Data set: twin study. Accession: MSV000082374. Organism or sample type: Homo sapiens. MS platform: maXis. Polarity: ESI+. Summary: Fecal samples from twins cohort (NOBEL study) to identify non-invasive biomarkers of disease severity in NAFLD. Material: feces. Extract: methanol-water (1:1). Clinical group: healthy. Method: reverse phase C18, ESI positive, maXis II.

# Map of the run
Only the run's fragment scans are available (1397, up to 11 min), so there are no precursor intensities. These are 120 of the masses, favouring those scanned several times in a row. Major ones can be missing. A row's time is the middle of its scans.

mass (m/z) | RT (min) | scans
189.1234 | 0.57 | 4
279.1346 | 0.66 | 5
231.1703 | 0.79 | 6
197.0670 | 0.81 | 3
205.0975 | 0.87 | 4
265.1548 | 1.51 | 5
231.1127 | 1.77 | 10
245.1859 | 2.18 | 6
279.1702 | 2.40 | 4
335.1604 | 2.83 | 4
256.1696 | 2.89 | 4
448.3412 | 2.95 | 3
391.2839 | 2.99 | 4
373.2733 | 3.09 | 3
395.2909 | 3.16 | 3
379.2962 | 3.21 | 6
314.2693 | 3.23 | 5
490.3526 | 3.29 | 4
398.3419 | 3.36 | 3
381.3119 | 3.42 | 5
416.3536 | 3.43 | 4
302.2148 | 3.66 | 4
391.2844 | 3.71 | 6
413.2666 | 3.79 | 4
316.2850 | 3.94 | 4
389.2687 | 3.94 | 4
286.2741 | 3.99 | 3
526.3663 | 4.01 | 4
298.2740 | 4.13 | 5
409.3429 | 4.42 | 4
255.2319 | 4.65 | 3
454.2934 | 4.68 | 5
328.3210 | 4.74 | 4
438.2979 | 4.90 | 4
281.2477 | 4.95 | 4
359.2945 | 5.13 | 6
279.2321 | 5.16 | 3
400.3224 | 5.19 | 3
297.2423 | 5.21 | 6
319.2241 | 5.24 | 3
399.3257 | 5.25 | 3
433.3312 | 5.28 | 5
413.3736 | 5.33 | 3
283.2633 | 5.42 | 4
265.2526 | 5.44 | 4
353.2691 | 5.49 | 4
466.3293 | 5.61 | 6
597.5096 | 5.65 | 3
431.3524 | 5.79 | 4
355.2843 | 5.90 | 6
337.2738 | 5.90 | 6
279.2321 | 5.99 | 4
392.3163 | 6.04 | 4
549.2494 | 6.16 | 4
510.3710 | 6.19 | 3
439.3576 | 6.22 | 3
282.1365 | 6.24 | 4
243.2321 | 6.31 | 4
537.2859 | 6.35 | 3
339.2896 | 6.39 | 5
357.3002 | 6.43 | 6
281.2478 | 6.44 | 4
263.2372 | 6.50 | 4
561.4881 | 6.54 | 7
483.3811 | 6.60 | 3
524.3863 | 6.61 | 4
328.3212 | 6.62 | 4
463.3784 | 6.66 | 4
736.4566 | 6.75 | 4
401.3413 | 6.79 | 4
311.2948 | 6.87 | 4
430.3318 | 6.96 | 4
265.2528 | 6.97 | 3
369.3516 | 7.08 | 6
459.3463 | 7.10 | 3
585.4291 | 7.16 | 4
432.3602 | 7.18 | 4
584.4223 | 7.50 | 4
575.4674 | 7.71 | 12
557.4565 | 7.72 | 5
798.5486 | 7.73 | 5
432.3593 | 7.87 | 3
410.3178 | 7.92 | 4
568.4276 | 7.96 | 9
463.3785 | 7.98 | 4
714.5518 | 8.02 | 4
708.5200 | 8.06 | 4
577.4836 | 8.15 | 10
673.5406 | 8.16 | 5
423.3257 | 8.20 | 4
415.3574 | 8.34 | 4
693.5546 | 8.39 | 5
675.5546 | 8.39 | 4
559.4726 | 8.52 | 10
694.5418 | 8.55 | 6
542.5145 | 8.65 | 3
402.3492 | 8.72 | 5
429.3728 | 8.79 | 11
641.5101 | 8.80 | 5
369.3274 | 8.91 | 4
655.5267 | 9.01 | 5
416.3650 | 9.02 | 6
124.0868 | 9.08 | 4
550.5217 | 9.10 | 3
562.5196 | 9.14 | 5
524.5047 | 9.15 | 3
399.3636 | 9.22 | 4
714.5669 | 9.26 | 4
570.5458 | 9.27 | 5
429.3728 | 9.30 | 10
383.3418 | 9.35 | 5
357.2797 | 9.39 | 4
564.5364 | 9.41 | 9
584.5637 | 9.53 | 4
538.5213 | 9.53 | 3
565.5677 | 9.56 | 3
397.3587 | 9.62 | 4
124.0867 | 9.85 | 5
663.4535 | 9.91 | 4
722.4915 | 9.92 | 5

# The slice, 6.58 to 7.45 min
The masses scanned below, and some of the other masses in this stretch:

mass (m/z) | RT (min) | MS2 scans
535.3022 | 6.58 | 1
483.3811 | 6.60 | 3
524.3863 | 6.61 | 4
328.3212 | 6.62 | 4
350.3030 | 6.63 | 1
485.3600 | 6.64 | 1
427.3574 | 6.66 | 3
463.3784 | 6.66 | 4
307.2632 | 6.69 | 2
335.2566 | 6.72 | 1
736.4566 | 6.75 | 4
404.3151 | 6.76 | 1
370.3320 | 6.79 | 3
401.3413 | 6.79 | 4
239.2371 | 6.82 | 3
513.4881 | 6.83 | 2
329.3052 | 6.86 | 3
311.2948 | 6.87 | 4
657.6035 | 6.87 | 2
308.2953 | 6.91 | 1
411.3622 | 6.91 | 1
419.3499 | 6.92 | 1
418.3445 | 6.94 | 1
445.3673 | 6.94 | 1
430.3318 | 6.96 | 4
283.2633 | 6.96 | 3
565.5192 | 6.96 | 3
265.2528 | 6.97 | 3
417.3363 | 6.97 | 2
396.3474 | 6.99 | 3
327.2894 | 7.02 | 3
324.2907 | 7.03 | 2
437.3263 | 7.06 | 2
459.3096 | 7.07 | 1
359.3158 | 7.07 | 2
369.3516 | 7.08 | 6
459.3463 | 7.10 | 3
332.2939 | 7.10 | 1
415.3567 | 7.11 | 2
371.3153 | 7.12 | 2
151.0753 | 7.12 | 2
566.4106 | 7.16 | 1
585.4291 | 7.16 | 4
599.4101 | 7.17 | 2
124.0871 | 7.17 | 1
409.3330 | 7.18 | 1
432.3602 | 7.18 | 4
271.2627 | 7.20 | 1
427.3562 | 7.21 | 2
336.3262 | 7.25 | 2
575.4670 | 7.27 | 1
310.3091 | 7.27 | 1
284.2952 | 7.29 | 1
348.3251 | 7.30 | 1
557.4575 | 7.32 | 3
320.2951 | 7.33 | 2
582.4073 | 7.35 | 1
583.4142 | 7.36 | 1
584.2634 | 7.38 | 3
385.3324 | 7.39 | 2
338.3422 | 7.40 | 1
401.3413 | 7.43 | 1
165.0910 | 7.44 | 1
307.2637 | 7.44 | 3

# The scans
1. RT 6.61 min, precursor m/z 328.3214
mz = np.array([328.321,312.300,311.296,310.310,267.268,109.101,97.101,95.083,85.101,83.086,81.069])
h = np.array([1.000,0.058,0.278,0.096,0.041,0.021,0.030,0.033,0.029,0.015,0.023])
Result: Assigned product ions: 311.296 C20H39O2+, 310.310 C20H40NO+, 267.268 C18H35O+, 97.101 C7H13+, 85.101 C6H13+, 81.069 C6H9+. [M+H]+ of C20H41NO2; a weak lead is NAE 18:0, CCCCCCCCCCCCCCCCCC(=O)NCCO or something close to it.

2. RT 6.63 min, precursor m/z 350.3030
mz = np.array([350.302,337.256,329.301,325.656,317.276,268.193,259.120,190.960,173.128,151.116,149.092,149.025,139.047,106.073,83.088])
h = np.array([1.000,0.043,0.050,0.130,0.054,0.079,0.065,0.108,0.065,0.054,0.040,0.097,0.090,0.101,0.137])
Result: Comes out with scan 1, and together they fit one molecule, C20H41NO2, as [M+H]+ there and [M+Na]+ here. So this ion is probably C20H41NNaO2+.

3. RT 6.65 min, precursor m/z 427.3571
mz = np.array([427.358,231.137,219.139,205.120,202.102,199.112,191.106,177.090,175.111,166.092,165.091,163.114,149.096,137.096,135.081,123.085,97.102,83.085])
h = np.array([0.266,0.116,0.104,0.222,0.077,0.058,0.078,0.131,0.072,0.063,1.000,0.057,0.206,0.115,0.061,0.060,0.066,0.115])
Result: Peaks explained: 231.137 C15H19O2+, 177.090 C11H13O2+, 165.091 C10H13O2+, 149.096 C10H13O+, 137.096 C9H13O+, 83.085 C6H11+. Composition C29H47O2+; not identified further. Likely class: Prenol lipids.
Possible structures for C29H46O2 [M+H]+ (probability):
0.28 CC(C)=CCCC(C)=CCCC(C)CCCC1(C)CCc2c(C)c(O)c(C)c(C)c2O1
0.72 something else

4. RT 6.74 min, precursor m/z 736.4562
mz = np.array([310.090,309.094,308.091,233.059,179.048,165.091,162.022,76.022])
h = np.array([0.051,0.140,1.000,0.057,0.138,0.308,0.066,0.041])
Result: Fragments: 165.091 C10H13O2+, 162.022 C5H8NO3S+. Composition C39H66N3O8S+; not identified further.

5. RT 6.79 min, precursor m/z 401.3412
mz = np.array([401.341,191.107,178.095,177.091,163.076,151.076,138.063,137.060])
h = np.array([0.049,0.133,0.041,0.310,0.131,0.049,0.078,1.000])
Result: Assigned ions: 191.107 C12H15O2+, 177.091 C11H13O2+, 163.076 C10H11O2+, 151.076 C9H11O2+, 137.060 C8H9O2+. Composition C27H45O2+; not identified further.

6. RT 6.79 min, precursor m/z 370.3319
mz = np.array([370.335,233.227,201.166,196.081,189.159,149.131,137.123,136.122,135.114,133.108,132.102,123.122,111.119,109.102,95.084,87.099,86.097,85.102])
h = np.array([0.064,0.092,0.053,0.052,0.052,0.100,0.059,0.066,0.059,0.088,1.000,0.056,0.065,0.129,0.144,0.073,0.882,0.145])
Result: Peaks explained: 132.102 C6H14NO2+, 86.097 C5H12N+. Composition C22H44NO3+; not identified further.

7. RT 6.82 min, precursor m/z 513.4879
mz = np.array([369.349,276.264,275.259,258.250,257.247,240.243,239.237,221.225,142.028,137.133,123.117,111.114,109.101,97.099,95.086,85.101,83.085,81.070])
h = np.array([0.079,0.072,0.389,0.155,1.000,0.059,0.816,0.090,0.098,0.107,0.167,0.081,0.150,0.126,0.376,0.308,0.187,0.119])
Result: Peaks explained: 257.247 C16H33O2+, 239.237 C16H31O+. Composition C32H65O4+; not identified further. Likely class: Fatty Acyls.

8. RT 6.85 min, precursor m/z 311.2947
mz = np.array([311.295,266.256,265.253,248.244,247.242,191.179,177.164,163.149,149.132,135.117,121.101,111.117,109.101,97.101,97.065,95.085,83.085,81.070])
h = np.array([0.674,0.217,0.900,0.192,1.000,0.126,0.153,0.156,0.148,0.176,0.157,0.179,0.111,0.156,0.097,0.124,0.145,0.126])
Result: Peaks explained: 265.253 C18H33O+, 247.242 C18H31+, 111.117 C8H15+. Likely formula C20H38O2 ([M+H]+, ion C20H39O2+).

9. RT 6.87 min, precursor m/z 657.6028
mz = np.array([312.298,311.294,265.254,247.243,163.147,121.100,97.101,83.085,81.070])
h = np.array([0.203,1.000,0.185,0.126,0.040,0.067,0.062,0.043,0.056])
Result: Fragment formulas: 311.294 C20H39O2+, 121.100 C9H13+, 97.101 C7H13+, 83.085 C6H11+, 81.070 C6H9+. Composition C40H81O6+; not identified further.

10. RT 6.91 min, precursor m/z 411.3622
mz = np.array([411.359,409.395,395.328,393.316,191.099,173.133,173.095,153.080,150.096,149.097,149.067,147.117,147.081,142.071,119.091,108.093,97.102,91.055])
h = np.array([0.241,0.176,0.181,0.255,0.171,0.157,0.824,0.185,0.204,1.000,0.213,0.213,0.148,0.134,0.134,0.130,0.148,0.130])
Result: Composition C29H47O+; not identified further. This scan alone may not settle the call.

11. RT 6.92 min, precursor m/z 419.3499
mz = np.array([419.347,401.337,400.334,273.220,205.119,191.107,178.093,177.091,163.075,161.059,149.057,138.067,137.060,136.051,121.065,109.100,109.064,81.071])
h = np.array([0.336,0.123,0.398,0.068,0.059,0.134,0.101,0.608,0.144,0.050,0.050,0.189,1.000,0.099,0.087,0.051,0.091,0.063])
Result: Fragments: 191.107 C12H15O2+, 177.091 C11H13O2+, 163.075 C10H11O2+, 137.060 C8H9O2+, 121.065 C8H9O+, 109.064 C7H9O+. Likely formula C27H46O3 ([M+H]+, ion C27H47O3+). Likely class: Prenol lipids.
Possible structures for C27H46O3 [M+H]+ (probability):
0.49 Cc1cc(O)cc2c1OC(C)(CCCC(C)CCCC(C)CCCC(C)CO)CC2
0.51 something else

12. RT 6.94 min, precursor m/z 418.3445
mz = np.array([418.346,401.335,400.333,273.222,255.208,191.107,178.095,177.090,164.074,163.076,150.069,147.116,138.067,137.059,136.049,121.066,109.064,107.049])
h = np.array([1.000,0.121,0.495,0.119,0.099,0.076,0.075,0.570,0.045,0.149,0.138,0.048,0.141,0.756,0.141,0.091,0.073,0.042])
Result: Formula candidates: C25H44N3O2+ 0.11. Mass differences fit H2O to 400.333. Low-mass fragments fit 147.116 C11H15+, 121.066 C8H9O+, 107.049 C7H7O+.

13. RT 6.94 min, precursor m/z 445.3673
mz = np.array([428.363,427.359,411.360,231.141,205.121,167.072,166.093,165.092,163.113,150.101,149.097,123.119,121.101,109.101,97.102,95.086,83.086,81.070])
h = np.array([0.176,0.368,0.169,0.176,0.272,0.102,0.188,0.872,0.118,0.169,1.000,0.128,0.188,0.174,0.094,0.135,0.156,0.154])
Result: Fragments: 427.359 C29H47O2+, 165.092 C10H13O2+, 149.097 C10H13O+, 121.101 C9H13+, 109.101 C8H13+, 83.086 C6H11+. Composition C29H49O3+; not identified further.

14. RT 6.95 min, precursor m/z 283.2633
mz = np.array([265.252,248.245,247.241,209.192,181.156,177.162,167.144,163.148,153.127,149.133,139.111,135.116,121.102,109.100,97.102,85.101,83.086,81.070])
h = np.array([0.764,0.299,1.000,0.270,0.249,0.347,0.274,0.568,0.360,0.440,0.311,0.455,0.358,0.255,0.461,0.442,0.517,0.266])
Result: Assigned ions: 265.252 C18H33O+, 247.241 C18H31+, 97.102 C7H13+, 83.086 C6H11+. Composition C18H35O2+; not identified further. May be an in-source fragment.

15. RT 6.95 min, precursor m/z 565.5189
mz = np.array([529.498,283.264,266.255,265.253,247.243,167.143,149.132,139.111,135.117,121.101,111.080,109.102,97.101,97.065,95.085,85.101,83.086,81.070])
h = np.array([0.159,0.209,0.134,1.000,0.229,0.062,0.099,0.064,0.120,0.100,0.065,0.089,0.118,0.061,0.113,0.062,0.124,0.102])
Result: Assigned ions: 265.253 C18H33O+, 247.243 C18H31+. Composition C36H69O4+; not identified further.

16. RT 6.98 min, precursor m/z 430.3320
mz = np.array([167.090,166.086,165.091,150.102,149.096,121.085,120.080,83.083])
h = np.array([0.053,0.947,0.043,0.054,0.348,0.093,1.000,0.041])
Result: Fragments: 166.086 C9H12NO2+, 149.096 C10H13O+, 120.080 C8H10N+. Likely formula C27H43NO3 ([M+H]+, ion C27H44NO3+). Likely class: Carboxylic acids and derivatives.

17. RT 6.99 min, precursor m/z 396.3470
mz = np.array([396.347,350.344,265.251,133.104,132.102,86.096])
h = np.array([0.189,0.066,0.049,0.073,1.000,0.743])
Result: Diagnostic: 86.096 leucine/isoleucine immonium. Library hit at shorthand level: FA 18:1 amide of leucine | C24H45NO3 | [M+H]+.

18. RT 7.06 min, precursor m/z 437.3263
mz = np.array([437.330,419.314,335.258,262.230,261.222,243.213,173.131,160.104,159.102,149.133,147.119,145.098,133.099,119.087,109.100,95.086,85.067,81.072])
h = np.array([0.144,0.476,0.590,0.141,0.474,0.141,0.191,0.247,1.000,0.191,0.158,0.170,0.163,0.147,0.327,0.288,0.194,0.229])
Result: Composition C26H45O5+; not identified further. This scan alone may not settle the call.

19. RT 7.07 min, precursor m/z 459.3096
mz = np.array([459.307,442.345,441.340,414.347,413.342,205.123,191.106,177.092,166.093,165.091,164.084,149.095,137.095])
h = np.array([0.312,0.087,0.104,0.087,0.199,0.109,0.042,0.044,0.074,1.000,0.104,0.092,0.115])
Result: Composition C26H44NaO5+; not identified further. Another ion of the same compound would help confirm this.

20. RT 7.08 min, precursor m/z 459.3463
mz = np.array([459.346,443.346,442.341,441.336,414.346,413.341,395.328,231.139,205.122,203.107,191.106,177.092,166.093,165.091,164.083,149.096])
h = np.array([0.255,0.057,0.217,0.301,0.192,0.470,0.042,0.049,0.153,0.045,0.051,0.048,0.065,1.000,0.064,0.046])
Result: Fragment formulas: 413.341 C28H45O2+, 165.091 C10H13O2+. Composition C29H47O4+; not identified further. Likely class: Prenol lipids.

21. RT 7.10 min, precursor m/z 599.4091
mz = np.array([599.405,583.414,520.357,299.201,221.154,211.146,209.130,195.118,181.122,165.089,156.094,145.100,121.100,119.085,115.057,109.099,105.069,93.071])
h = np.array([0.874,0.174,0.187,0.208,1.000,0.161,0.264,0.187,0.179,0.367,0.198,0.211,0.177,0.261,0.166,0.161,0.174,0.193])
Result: Low-mass fragments fit 105.069 C8H9+.

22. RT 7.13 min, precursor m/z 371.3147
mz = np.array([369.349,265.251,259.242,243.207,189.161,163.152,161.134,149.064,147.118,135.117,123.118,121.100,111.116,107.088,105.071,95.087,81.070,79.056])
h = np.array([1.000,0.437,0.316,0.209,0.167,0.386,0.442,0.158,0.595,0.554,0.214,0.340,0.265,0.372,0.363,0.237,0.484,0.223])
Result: Low-mass fragments fit 135.117 C10H15+, 81.070 C6H9+.

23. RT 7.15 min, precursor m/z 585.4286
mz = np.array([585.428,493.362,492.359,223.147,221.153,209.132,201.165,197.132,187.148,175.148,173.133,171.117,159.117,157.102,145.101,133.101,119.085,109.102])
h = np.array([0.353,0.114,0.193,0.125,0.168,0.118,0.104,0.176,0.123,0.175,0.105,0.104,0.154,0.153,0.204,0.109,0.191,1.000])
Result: Fragments: 145.101 C11H13+, 109.102 C8H13+. Tentative: Antheraxanthin (C40H56O3, [M+H]+), CC(C=CC=C(C)C=CC1=C(C)CC(O)CC1(C)C)=CC=CC=C(C)C=CC=C(C)C=CC12OC1(C)CC(O)CC2(C)C, or a close isomer.

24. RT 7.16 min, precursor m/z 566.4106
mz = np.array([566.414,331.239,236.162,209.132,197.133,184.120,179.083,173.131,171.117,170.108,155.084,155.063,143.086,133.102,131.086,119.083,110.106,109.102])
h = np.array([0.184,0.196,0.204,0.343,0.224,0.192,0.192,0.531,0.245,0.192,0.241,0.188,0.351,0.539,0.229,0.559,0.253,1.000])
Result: Low-mass fragments fit 171.117 C13H15+, 143.086 C11H11+, 131.086 C10H11+, 109.102 C8H13+.

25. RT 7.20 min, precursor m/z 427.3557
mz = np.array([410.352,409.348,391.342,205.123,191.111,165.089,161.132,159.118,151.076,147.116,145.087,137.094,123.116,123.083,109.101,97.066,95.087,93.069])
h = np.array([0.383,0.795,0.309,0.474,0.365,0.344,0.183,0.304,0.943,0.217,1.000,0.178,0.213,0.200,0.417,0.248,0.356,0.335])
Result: Ion formula probably C29H47O2+. This scan alone may not settle the call. Much of the strong signal is not assigned to this ion.

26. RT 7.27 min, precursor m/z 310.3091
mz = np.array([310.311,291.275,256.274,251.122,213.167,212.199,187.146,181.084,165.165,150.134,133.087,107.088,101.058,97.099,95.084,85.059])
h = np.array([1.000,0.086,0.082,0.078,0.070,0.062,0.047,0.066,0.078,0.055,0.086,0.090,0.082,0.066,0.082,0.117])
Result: Ion formula probably C20H40NO+. This scan alone may not settle the call.

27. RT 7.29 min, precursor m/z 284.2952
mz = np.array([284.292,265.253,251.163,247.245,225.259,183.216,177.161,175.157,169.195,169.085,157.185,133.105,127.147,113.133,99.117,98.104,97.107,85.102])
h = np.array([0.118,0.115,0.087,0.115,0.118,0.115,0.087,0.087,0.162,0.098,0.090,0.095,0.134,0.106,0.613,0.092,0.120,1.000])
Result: Assigned product ions: 225.259 C16H33+, 169.195 C12H25+, 99.117 C7H15+, 85.102 C6H13+. Composition C18H38NO+; not identified further.

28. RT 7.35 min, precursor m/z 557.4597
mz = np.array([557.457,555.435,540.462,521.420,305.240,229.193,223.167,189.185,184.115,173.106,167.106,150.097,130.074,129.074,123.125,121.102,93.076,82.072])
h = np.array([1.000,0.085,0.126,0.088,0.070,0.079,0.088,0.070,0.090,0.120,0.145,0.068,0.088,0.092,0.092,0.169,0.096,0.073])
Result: Ion formula probably C36H61O4+. This scan alone may not settle the call.

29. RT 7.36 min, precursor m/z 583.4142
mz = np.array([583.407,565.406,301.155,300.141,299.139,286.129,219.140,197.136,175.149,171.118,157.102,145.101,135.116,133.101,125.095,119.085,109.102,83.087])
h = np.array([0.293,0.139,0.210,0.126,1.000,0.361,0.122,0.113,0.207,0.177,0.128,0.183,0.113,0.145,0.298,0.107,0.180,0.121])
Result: Low-mass fragments fit 171.118 C13H15+, 157.102 C12H13+, 145.101 C11H13+, 133.101 C10H13+, 109.102 C8H13+.

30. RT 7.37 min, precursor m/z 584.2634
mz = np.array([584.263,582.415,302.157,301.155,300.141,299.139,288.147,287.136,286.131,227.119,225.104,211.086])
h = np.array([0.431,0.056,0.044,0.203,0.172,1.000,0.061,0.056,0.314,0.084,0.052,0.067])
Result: Ion formula probably C30H39ClN5O5+. This scan alone may not settle the call.

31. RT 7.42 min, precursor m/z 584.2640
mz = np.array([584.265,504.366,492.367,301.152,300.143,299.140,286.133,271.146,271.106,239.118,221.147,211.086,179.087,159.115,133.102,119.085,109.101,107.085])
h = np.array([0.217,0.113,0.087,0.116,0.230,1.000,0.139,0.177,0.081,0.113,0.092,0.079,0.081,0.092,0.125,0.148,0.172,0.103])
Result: Ion formula probably C30H39ClN5O5+. This scan alone may not settle the call.

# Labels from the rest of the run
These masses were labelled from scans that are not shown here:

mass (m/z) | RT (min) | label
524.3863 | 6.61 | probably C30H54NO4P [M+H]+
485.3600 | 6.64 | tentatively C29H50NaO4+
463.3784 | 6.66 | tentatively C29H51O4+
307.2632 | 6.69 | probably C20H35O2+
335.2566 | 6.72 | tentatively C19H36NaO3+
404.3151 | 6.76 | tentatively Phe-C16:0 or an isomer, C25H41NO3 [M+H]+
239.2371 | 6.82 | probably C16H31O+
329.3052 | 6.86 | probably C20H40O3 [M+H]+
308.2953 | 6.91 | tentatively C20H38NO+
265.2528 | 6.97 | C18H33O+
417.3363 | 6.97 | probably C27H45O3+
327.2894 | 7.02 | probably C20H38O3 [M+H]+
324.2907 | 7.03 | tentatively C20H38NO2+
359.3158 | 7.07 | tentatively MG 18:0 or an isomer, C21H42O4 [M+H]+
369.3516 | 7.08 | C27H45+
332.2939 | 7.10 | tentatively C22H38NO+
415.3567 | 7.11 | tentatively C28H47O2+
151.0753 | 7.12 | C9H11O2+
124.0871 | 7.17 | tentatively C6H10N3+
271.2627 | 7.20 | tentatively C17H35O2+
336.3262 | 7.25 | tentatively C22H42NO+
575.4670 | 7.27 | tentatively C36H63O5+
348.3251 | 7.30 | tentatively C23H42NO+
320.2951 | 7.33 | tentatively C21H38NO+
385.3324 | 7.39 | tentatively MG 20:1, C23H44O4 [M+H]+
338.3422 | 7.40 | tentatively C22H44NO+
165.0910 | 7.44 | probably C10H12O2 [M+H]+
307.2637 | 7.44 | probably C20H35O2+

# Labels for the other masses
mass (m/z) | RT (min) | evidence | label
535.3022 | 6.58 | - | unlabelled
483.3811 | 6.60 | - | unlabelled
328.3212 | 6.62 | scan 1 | tentatively NAE 18:0 or an isomer, C20H41NO2 [M+H]+
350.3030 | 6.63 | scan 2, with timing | probably [M+Na]+ of the molecule that gives 328.3212 (tentatively NAE 18:0 or an isomer)
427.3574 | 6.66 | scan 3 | C29H47O2+
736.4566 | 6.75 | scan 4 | C39H66N3O8S+
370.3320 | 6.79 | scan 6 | C22H44NO3+
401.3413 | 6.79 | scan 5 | C27H45O2+
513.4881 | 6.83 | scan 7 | C32H65O4+
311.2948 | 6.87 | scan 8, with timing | probably [M+H-H2O]+ of the molecule that gives 329.3052 (C20H40O3)
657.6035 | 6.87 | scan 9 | C40H81O6+
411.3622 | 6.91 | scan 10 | probably C29H47O+
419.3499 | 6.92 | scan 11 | probably C27H46O3 [M+H]+
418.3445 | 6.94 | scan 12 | unlabelled
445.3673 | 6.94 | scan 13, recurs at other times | C29H49O3+ (perhaps background, or a peak's tail)
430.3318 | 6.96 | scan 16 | probably C27H43NO3 [M+H]+
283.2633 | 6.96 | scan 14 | C18H35O2+
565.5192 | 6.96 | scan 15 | C36H69O4+
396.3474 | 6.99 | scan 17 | putatively FA 18:1 amide of leucine, C24H45NO3 [M+H]+
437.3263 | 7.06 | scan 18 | probably C26H45O5+
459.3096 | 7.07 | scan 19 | probably C26H44NaO5+
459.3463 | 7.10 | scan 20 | C29H47O4+
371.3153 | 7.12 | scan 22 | unlabelled
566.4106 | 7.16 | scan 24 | unlabelled
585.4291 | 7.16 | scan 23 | tentatively Antheraxanthin or an isomer, C40H56O3 [M+H]+
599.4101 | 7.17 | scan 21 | unlabelled
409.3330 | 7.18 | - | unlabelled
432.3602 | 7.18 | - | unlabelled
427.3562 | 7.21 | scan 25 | tentatively C29H47O2+ (the spectrum may be mixed)
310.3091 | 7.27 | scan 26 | tentatively C20H40NO+
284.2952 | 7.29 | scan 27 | C18H38NO+
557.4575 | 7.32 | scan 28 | tentatively C36H61O4+
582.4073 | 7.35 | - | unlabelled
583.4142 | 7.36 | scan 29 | unlabelled
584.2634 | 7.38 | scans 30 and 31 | tentatively C30H39ClN5O5+
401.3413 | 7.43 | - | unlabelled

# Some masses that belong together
- At 6.62 min, 2 masses probably come from one molecule, tentatively NAE 18:0 or an isomer (C20H41NO2): 328.3212 [M+H]+ and 350.3030 [M+Na]+.
- At 6.86 min, 2 masses probably come from one molecule, C20H40O3: 329.3052 [M+H]+ and 311.2948 [M+H-H2O]+.